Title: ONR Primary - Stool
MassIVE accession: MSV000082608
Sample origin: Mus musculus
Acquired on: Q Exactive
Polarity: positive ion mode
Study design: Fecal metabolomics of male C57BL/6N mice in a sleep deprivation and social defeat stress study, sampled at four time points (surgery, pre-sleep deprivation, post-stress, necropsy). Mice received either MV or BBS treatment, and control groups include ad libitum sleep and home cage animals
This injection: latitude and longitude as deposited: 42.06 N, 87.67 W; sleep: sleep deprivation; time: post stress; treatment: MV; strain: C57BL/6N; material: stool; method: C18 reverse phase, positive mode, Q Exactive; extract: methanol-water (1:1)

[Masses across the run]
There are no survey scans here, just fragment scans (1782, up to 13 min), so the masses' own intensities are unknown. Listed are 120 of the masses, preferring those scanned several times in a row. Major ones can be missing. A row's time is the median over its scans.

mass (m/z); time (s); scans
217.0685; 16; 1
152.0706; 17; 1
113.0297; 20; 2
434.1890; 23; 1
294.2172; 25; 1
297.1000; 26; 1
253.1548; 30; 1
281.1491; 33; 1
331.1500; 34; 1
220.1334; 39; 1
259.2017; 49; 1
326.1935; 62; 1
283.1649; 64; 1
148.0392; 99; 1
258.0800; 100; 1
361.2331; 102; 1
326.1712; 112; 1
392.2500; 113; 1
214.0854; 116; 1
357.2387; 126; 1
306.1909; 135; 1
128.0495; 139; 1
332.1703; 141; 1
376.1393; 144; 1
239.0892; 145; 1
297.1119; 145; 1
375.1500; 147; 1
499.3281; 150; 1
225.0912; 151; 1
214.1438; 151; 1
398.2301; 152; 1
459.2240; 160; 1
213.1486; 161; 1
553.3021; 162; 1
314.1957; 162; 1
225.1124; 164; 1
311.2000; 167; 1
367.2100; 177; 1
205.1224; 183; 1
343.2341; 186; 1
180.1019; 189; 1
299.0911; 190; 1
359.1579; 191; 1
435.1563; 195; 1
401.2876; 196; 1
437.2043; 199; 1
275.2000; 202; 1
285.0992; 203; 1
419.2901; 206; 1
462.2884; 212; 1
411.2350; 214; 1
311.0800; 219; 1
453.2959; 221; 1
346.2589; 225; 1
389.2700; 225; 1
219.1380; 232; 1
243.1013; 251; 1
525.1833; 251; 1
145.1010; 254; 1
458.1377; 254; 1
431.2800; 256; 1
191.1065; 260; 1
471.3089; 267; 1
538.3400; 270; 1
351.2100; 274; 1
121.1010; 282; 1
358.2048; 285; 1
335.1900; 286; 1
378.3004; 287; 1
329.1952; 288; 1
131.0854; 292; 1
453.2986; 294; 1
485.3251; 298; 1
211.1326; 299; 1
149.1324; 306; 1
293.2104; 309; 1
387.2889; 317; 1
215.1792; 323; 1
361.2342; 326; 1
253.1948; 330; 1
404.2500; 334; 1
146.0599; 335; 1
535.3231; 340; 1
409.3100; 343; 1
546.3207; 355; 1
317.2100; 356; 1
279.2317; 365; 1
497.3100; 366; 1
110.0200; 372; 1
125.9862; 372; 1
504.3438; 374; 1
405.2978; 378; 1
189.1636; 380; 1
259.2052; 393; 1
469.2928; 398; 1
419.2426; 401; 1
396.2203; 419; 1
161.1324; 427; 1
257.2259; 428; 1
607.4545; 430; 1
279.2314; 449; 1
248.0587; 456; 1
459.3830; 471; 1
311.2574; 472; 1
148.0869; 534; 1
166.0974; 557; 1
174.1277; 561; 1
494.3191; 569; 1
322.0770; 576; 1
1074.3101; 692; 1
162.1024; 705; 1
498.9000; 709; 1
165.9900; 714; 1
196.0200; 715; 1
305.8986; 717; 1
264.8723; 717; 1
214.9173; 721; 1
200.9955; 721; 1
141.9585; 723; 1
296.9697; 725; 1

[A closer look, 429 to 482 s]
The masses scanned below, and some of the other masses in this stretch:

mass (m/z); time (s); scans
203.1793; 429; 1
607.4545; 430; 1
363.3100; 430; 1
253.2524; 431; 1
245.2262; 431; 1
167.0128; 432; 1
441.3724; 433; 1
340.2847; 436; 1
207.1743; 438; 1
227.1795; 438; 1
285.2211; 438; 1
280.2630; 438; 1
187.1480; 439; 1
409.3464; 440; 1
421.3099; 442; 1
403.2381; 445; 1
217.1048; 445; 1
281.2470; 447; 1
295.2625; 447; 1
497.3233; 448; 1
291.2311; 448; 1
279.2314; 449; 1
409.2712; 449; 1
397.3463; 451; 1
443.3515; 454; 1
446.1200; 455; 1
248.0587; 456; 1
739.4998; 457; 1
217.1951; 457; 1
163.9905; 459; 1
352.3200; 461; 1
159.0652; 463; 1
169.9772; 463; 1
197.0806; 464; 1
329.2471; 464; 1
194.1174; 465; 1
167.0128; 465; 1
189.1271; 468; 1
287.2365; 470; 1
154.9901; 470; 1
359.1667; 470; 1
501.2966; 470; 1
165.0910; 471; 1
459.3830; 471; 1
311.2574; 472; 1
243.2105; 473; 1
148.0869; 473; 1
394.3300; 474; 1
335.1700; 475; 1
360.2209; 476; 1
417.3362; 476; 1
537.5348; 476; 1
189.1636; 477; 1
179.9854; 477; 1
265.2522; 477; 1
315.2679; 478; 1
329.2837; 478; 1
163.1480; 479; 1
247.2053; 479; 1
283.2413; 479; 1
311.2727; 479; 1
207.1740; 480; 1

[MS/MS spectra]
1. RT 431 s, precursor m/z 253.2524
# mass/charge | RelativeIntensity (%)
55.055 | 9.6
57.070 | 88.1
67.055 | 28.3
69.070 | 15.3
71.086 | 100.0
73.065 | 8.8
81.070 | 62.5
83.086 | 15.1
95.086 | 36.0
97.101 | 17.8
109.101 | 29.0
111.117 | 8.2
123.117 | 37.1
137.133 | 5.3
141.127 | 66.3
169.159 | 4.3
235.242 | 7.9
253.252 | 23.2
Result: Ion formula C17H33O+; adduct and structure open. Estimated probability 1.00. Class: Fatty Acyls.
Fragment ions:
  55.055: C4H7+
  57.070: C4H9+
  67.055: C5H7+
  69.070: C5H9+
  71.086: C5H11+
  73.065: C4H9O+
  81.070: C6H9+
  83.086: C6H11+
  95.086: C7H11+
  97.101: C7H13+
  109.101: C8H13+
  111.117: C8H15+
  123.117: C9H15+
  137.133: C10H17+
  141.127: C9H17O+
  169.159: C11H21O+
  235.242: C17H31+
  253.252: precursor

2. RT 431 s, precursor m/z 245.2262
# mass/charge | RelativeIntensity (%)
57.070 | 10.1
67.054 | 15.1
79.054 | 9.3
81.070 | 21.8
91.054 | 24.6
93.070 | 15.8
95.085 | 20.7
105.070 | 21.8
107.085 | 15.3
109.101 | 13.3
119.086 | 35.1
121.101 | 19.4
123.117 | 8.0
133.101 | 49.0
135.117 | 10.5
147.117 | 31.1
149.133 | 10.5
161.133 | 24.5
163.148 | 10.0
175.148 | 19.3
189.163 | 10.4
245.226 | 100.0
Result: Ion formula C18H29+; adduct and structure open. Estimated probability 1.00.
Fragment ions:
  57.070: C4H9+
  67.054: C5H7+
  79.054: C6H7+
  81.070: C6H9+
  91.054: C7H7+
  93.070: C7H9+
  95.085: C7H11+
  105.070: C8H9+
  107.085: C8H11+
  109.101: C8H13+
  119.086: C9H11+
  121.101: C9H13+
  123.117: C9H15+
  133.101: C10H13+
  135.117: C10H15+
  147.117: C11H15+
  149.133: C11H17+
  161.133: C12H17+
  163.148: C12H19+
  175.148: C13H19+
  189.163: C14H21+
  245.226: precursor

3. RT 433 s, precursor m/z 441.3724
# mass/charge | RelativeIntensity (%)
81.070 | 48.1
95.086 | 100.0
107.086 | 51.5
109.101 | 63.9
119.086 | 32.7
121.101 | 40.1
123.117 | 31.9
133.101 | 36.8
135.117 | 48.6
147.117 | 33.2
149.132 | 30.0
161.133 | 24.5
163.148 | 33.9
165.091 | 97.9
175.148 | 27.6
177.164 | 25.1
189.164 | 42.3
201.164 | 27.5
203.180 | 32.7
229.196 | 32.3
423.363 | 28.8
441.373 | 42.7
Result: Ion formula C30H49O2+; adduct and structure open. Estimated probability 1.00. Class: Prenol lipids.
Fragment ions:
  81.070: C6H9+
  95.086: C7H11+
  107.086: C8H11+
  109.101: C8H13+
  119.086: C9H11+
  121.101: C9H13+
  123.117: C9H15+
  133.101: C10H13+
  135.117: C10H15+
  147.117: C11H15+
  149.132: C11H17+
  161.133: C12H17+
  163.148: C12H19+
  165.091: C10H13O2+
  175.148: C13H19+
  177.164: C13H21+
  189.164: C14H21+
  201.164: C15H21+
  203.180: C15H23+
  229.196: C17H25+
  423.363: C30H47O+
  441.373: precursor

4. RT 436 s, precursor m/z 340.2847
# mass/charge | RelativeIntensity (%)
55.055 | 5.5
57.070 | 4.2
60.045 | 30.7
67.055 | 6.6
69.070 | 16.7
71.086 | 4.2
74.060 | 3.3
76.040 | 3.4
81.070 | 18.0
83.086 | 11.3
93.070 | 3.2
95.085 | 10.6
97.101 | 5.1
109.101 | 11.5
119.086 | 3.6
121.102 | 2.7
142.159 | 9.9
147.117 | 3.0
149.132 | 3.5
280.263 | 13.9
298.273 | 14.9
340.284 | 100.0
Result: Ion formula C20H38NO3+; adduct and structure open. Estimated probability 1.00.
Fragment ions:
  55.055: C4H7+
  57.070: C4H9+
  60.045: C2H6NO+
  67.055: C5H7+
  69.070: C5H9+
  71.086: C5H11+
  74.060: C3H8NO+
  76.040: C2H6NO2+
  81.070: C6H9+
  83.086: C6H11+
  93.070: C7H9+
  95.085: C7H11+
  97.101: C7H13+
  109.101: C8H13+
  119.086: C9H11+
  121.102: C9H13+
  142.159: C9H20N+
  147.117: C11H15+
  149.132: C11H17+
  280.263: C18H34NO+
  298.273: C18H36NO2+
  340.284: precursor

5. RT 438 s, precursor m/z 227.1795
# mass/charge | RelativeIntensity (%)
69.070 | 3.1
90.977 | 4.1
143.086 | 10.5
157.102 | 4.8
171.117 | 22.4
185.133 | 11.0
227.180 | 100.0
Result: Ion formula C17H23+; adduct and structure open. Estimated probability 1.00.
Fragment ions:
  69.070: C5H9+
  143.086: C11H11+
  157.102: C12H13+
  171.117: C13H15+
  185.133: C14H17+
  227.180: precursor

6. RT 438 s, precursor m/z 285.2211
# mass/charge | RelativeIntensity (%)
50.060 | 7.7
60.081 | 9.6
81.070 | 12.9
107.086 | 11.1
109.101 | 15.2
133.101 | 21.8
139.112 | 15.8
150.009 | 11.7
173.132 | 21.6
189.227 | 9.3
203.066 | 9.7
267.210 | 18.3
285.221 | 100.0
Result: Ion formula C20H29O+; adduct and structure open. Estimated probability 0.99.
Candidates for C20H28O [M+H]+, with the chance of each:
  Dehydroabietal, CC(C)c1ccc2c(c1)CCC1C(C)(C=O)CCCC21C, p=0.12
  3,4-didehydro retinol, CC(C=CC1=C(C)C=CCC1(C)C)=CC=CC(C)=CCO, p=0.09
  CCc1c(C)ccc2c1CCC1C(C)(C=O)CCCC21C, p=0.07
  other, p=0.72
Fragment ions:
  81.070: C6H9+
  107.086: C8H11+
  109.101: C8H13+
  133.101: C10H13+
  139.112: C9H15O+
  173.132: C13H17+
  267.210: C20H27+
  285.221: precursor

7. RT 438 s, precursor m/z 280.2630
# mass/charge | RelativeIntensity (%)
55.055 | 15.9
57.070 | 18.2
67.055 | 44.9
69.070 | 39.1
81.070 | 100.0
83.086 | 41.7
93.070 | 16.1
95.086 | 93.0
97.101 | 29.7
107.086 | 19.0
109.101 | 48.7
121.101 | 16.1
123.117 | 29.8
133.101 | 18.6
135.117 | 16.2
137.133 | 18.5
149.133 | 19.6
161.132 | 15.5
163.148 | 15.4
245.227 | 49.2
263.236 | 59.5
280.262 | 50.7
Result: Ion formula C18H34NO+; adduct and structure open. Estimated probability 1.00. Class: Fatty Acyls.
Fragment ions:
  55.055: C4H7+
  57.070: C4H9+
  67.055: C5H7+
  69.070: C5H9+
  81.070: C6H9+
  83.086: C6H11+
  93.070: C7H9+
  95.086: C7H11+
  97.101: C7H13+
  107.086: C8H11+
  109.101: C8H13+
  121.101: C9H13+
  123.117: C9H15+
  133.101: C10H13+
  135.117: C10H15+
  137.133: C10H17+
  149.133: C11H17+
  163.148: C12H19+
  245.227: C18H29+
  263.236: C18H31O+
  280.262: precursor

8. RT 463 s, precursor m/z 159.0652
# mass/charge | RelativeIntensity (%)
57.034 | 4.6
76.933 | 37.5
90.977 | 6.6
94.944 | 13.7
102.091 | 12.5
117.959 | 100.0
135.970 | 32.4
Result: Likely inorganic or metal-containing ion. Estimated probability 0.80.

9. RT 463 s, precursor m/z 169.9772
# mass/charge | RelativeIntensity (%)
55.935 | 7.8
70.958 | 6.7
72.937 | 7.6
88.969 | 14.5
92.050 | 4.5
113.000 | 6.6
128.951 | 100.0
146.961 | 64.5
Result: Likely inorganic or metal-containing ion. Estimated probability 0.80.

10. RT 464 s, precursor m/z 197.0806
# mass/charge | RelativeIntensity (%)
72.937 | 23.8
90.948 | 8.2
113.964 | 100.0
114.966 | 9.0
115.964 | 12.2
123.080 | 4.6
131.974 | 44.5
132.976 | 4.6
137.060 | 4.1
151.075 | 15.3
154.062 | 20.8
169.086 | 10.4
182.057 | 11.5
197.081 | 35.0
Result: Ion C10H13O4+, likely [M+H]+ of C10H12O4; structure open. Some main peaks are unassigned, so the spectrum may be mixed.

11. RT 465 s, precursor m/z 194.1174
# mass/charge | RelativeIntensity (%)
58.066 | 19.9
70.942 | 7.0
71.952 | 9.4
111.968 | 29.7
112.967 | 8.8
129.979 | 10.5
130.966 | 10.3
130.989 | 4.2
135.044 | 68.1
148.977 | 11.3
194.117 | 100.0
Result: Tentatively (4-carboxyphenyl)methyl-trimethylazanium, C[N+](C)(C)Cc1ccc(C(=O)O)cc1 (C11H16NO2, [M]+). Estimated probability 0.53.
Candidates for C11H16NO2 [M]+, with the chance of each:
  (4-carboxyphenyl)methyl-trimethylazanium, C[N+](C)(C)Cc1ccc(C(=O)O)cc1, p=0.53
  other, p=0.47
Fragment ions:
  58.066: C3H8N+
  135.044: C8H7O2+
  194.117: precursor

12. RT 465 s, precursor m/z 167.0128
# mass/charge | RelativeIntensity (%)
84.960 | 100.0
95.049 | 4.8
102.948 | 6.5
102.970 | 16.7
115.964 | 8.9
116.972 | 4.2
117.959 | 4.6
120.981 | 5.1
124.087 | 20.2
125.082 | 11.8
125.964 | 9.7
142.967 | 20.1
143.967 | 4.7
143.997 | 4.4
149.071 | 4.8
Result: Likely inorganic or metal-containing ion. Estimated probability 0.80.

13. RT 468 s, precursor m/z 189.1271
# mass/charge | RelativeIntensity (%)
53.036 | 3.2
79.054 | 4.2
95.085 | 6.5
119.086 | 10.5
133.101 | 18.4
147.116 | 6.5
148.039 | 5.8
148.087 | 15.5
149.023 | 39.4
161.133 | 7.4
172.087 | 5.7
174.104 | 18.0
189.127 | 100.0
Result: Tentative composition C13H17O+. Estimated probability 0.81.
Fragment ions:
  79.054: C6H7+
  95.085: C7H11+
  119.086: C9H11+
  133.101: C10H13+
  147.116: C11H15+
  161.133: C12H17+
  174.104: C12H14O+•
  189.127: precursor

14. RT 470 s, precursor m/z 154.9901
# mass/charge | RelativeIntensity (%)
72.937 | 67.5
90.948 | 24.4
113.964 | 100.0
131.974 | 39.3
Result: Likely inorganic or metal-containing ion. Estimated probability 0.80.

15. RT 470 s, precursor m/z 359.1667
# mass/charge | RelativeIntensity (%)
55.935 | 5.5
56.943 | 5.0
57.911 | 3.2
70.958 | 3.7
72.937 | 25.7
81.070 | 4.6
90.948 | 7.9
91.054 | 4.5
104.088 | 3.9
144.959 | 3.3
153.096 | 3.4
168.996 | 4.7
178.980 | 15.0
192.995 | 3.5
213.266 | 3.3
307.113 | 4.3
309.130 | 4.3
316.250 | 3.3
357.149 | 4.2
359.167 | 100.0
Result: Likely iron adduct ion: FeC17H34NOCl+. A better scan would help confirm this. Estimated probability 0.73.

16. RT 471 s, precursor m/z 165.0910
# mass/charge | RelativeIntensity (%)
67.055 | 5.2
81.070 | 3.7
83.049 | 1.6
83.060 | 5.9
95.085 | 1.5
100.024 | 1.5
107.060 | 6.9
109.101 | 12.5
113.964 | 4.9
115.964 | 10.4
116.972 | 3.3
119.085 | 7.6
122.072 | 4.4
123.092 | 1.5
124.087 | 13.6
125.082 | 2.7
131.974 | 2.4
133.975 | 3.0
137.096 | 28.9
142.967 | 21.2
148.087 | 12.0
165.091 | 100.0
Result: Tentatively Duroquinone, CC1=C(C)C(=O)C(C)=C(C)C1=O (C10H12O2, [M+H]+).

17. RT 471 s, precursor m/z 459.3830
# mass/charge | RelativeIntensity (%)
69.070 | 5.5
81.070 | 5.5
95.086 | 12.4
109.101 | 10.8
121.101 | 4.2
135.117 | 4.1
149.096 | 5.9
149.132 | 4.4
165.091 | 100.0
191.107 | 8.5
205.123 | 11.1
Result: Ion formula C30H51O3+; adduct and structure open. Estimated probability 1.00.
Fragment ions:
  69.070: C5H9+
  81.070: C6H9+
  95.086: C7H11+
  109.101: C8H13+
  121.101: C9H13+
  135.117: C10H15+
  149.096: C10H13O+
  149.132: C11H17+
  165.091: C10H13O2+
  191.107: C12H15O2+
  205.123: C13H17O2+

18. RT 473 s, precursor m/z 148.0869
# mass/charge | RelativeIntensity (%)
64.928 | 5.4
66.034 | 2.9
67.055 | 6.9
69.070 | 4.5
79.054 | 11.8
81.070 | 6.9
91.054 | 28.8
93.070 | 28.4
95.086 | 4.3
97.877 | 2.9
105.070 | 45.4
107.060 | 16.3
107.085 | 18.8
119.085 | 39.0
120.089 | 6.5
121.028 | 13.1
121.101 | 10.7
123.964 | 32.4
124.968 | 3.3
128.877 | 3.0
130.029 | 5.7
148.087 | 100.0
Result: Ion formula C8H10N3+; adduct and structure open.

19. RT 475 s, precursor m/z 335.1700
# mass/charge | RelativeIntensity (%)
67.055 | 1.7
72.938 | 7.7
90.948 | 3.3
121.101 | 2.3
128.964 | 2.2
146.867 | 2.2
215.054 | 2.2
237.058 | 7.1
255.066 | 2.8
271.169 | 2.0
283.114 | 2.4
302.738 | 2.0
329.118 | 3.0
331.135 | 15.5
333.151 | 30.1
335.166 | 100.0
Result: Fragments with one fitting formula: 121.101 C9H13+, 67.055 C5H7+.

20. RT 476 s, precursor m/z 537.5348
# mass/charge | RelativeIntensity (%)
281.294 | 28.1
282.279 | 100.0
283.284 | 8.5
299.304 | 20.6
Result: [M+H]+ of C34H68N2O2; a weak lead is N-[2-(hexadecanoylamino)ethyl]hexadecanamide, CCCCCCCCCCCCCCCC(=O)NCCNC(=O)CCCCCCCCCCCCCCC or something close to it. Estimated probability 0.68.
Fragment ions:
  281.294: C18H37N2+
  282.279: C18H36NO+
  299.304: C18H39N2O+

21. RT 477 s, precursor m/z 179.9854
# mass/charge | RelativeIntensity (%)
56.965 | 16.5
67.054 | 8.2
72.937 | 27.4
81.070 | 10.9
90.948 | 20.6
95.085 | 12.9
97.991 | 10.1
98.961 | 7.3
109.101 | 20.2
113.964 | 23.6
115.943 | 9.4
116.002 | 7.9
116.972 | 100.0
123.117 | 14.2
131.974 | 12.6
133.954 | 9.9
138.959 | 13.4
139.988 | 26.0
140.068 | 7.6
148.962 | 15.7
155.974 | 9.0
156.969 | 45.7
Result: Likely iron adduct ion: FeC5H6N3O+. Estimated probability 0.97.

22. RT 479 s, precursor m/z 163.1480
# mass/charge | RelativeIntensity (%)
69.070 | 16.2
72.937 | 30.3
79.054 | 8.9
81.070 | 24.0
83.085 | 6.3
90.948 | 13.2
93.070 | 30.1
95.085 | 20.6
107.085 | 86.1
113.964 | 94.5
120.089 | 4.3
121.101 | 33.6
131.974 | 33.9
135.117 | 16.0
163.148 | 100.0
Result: Ion formula C12H19+; adduct and structure open. Estimated probability 0.99.
Fragment ions:
  69.070: C5H9+
  79.054: C6H7+
  81.070: C6H9+
  83.085: C6H11+
  93.070: C7H9+
  95.085: C7H11+
  107.085: C8H11+
  121.101: C9H13+
  135.117: C10H15+
  163.148: precursor

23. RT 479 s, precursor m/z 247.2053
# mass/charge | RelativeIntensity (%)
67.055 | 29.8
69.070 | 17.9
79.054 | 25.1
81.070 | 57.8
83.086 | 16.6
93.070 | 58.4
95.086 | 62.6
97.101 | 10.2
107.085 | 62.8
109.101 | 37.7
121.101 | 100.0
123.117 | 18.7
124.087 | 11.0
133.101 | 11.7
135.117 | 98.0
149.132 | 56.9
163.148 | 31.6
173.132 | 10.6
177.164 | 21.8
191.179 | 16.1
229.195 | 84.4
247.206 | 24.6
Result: Ion formula C17H27O+; adduct and structure open. Estimated probability 1.00.
Fragment ions:
  67.055: C5H7+
  69.070: C5H9+
  79.054: C6H7+
  81.070: C6H9+
  83.086: C6H11+
  93.070: C7H9+
  95.086: C7H11+
  97.101: C7H13+
  107.085: C8H11+
  109.101: C8H13+
  121.101: C9H13+
  123.117: C9H15+
  133.101: C10H13+
  135.117: C10H15+
  149.132: C11H17+
  163.148: C12H19+
  173.132: C13H17+
  177.164: C13H21+
  191.179: C14H23+
  229.195: C17H25+
  247.206: precursor

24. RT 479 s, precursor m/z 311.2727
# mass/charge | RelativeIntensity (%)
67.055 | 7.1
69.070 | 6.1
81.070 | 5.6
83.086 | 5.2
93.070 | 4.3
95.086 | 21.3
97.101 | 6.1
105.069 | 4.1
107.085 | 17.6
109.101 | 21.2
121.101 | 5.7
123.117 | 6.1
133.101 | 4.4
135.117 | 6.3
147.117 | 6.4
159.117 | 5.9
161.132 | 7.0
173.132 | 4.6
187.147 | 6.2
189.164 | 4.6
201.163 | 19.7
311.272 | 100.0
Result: Tentative composition C23H35+. A better scan would help confirm this. Estimated probability 0.73.
Fragment ions:
  67.055: C5H7+
  69.070: C5H9+
  81.070: C6H9+
  83.086: C6H11+
  93.070: C7H9+
  95.086: C7H11+
  97.101: C7H13+
  105.069: C8H9+
  107.085: C8H11+
  109.101: C8H13+
  121.101: C9H13+
  123.117: C9H15+
  133.101: C10H13+
  135.117: C10H15+
  147.117: C11H15+
  159.117: C12H15+
  161.132: C12H17+
  173.132: C13H17+
  187.147: C14H19+
  189.164: C14H21+
  201.163: C15H21+
  311.272: precursor

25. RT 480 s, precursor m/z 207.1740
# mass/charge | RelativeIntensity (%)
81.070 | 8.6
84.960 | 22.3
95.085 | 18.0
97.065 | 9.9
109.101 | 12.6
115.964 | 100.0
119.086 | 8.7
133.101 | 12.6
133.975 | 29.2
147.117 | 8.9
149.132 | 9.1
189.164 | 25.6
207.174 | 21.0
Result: Ion C14H23O+, likely [M+H]+ of C14H22O; structure open. Some main peaks are unassigned, so the spectrum may be mixed.

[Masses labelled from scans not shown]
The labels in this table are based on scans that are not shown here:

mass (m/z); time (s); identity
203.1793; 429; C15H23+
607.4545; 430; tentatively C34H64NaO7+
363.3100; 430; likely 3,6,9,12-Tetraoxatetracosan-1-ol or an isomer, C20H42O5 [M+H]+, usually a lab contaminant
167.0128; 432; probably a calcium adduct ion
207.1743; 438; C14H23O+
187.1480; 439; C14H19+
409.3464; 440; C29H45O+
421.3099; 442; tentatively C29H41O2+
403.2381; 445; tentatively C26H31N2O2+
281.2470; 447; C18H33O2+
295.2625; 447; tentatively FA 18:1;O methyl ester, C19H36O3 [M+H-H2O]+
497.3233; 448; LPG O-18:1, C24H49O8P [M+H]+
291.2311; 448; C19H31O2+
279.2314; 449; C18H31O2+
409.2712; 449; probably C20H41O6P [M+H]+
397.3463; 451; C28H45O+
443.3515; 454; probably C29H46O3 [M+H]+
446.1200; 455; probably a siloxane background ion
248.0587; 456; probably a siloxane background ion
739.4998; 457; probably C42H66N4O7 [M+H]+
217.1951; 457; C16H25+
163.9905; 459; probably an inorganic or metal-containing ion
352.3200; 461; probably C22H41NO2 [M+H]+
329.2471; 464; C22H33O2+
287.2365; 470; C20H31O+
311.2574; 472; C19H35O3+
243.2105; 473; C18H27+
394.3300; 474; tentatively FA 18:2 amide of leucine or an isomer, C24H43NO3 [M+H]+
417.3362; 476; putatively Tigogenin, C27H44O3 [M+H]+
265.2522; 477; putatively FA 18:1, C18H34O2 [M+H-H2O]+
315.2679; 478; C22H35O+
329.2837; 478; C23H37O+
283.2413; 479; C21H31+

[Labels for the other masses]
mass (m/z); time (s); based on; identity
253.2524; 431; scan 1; C17H33O+
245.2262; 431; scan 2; C18H29+
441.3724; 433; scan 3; C30H49O2+
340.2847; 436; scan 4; C20H38NO3+
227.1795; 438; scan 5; C17H23+
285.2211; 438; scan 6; C20H29O+
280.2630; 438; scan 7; C18H34NO+
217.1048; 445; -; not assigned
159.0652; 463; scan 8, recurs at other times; probably an inorganic or metal-containing ion (perhaps background, or a peak's tail)
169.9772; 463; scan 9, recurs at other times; probably an inorganic or metal-containing ion (perhaps background, or a peak's tail)
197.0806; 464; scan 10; probably C10H12O4 [M+H]+ (the spectrum may be mixed)
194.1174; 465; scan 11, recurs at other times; tentatively (4-carboxyphenyl)methyl-trimethylazanium, C11H16NO2 [M]+, usually a lab contaminant (perhaps background, or a peak's tail)
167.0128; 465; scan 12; probably an inorganic or metal-containing ion
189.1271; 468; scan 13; tentatively C13H17O+
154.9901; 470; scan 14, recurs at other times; probably an inorganic or metal-containing ion (perhaps background, or a peak's tail)
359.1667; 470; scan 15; probably an iron adduct ion
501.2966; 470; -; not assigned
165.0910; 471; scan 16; tentatively Duroquinone, C10H12O2 [M+H]+
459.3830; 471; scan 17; C30H51O3+
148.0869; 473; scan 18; probably C8H10N3+
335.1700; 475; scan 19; not assigned
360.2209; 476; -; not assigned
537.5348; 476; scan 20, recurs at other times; tentatively N-[2-(hexadecanoylamino)ethyl]hexadecanamide or an isomer, C34H68N2O2 [M+H]+, usually a lab contaminant (perhaps background, or a peak's tail)
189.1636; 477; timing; probably [M+H-H2O]+ of the molecule that gives 207.1740 (C14H22O)
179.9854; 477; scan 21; probably an iron adduct ion
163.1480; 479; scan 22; C12H19+
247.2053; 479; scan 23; C17H27O+
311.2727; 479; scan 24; tentatively C23H35+
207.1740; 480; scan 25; probably C14H22O [M+H]+ (the spectrum may be mixed)

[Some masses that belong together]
- At 480 s, 2 masses probably come from one molecule, C14H22O: 207.1740 [M+H]+ and 189.1636 [M+H-H2O]+.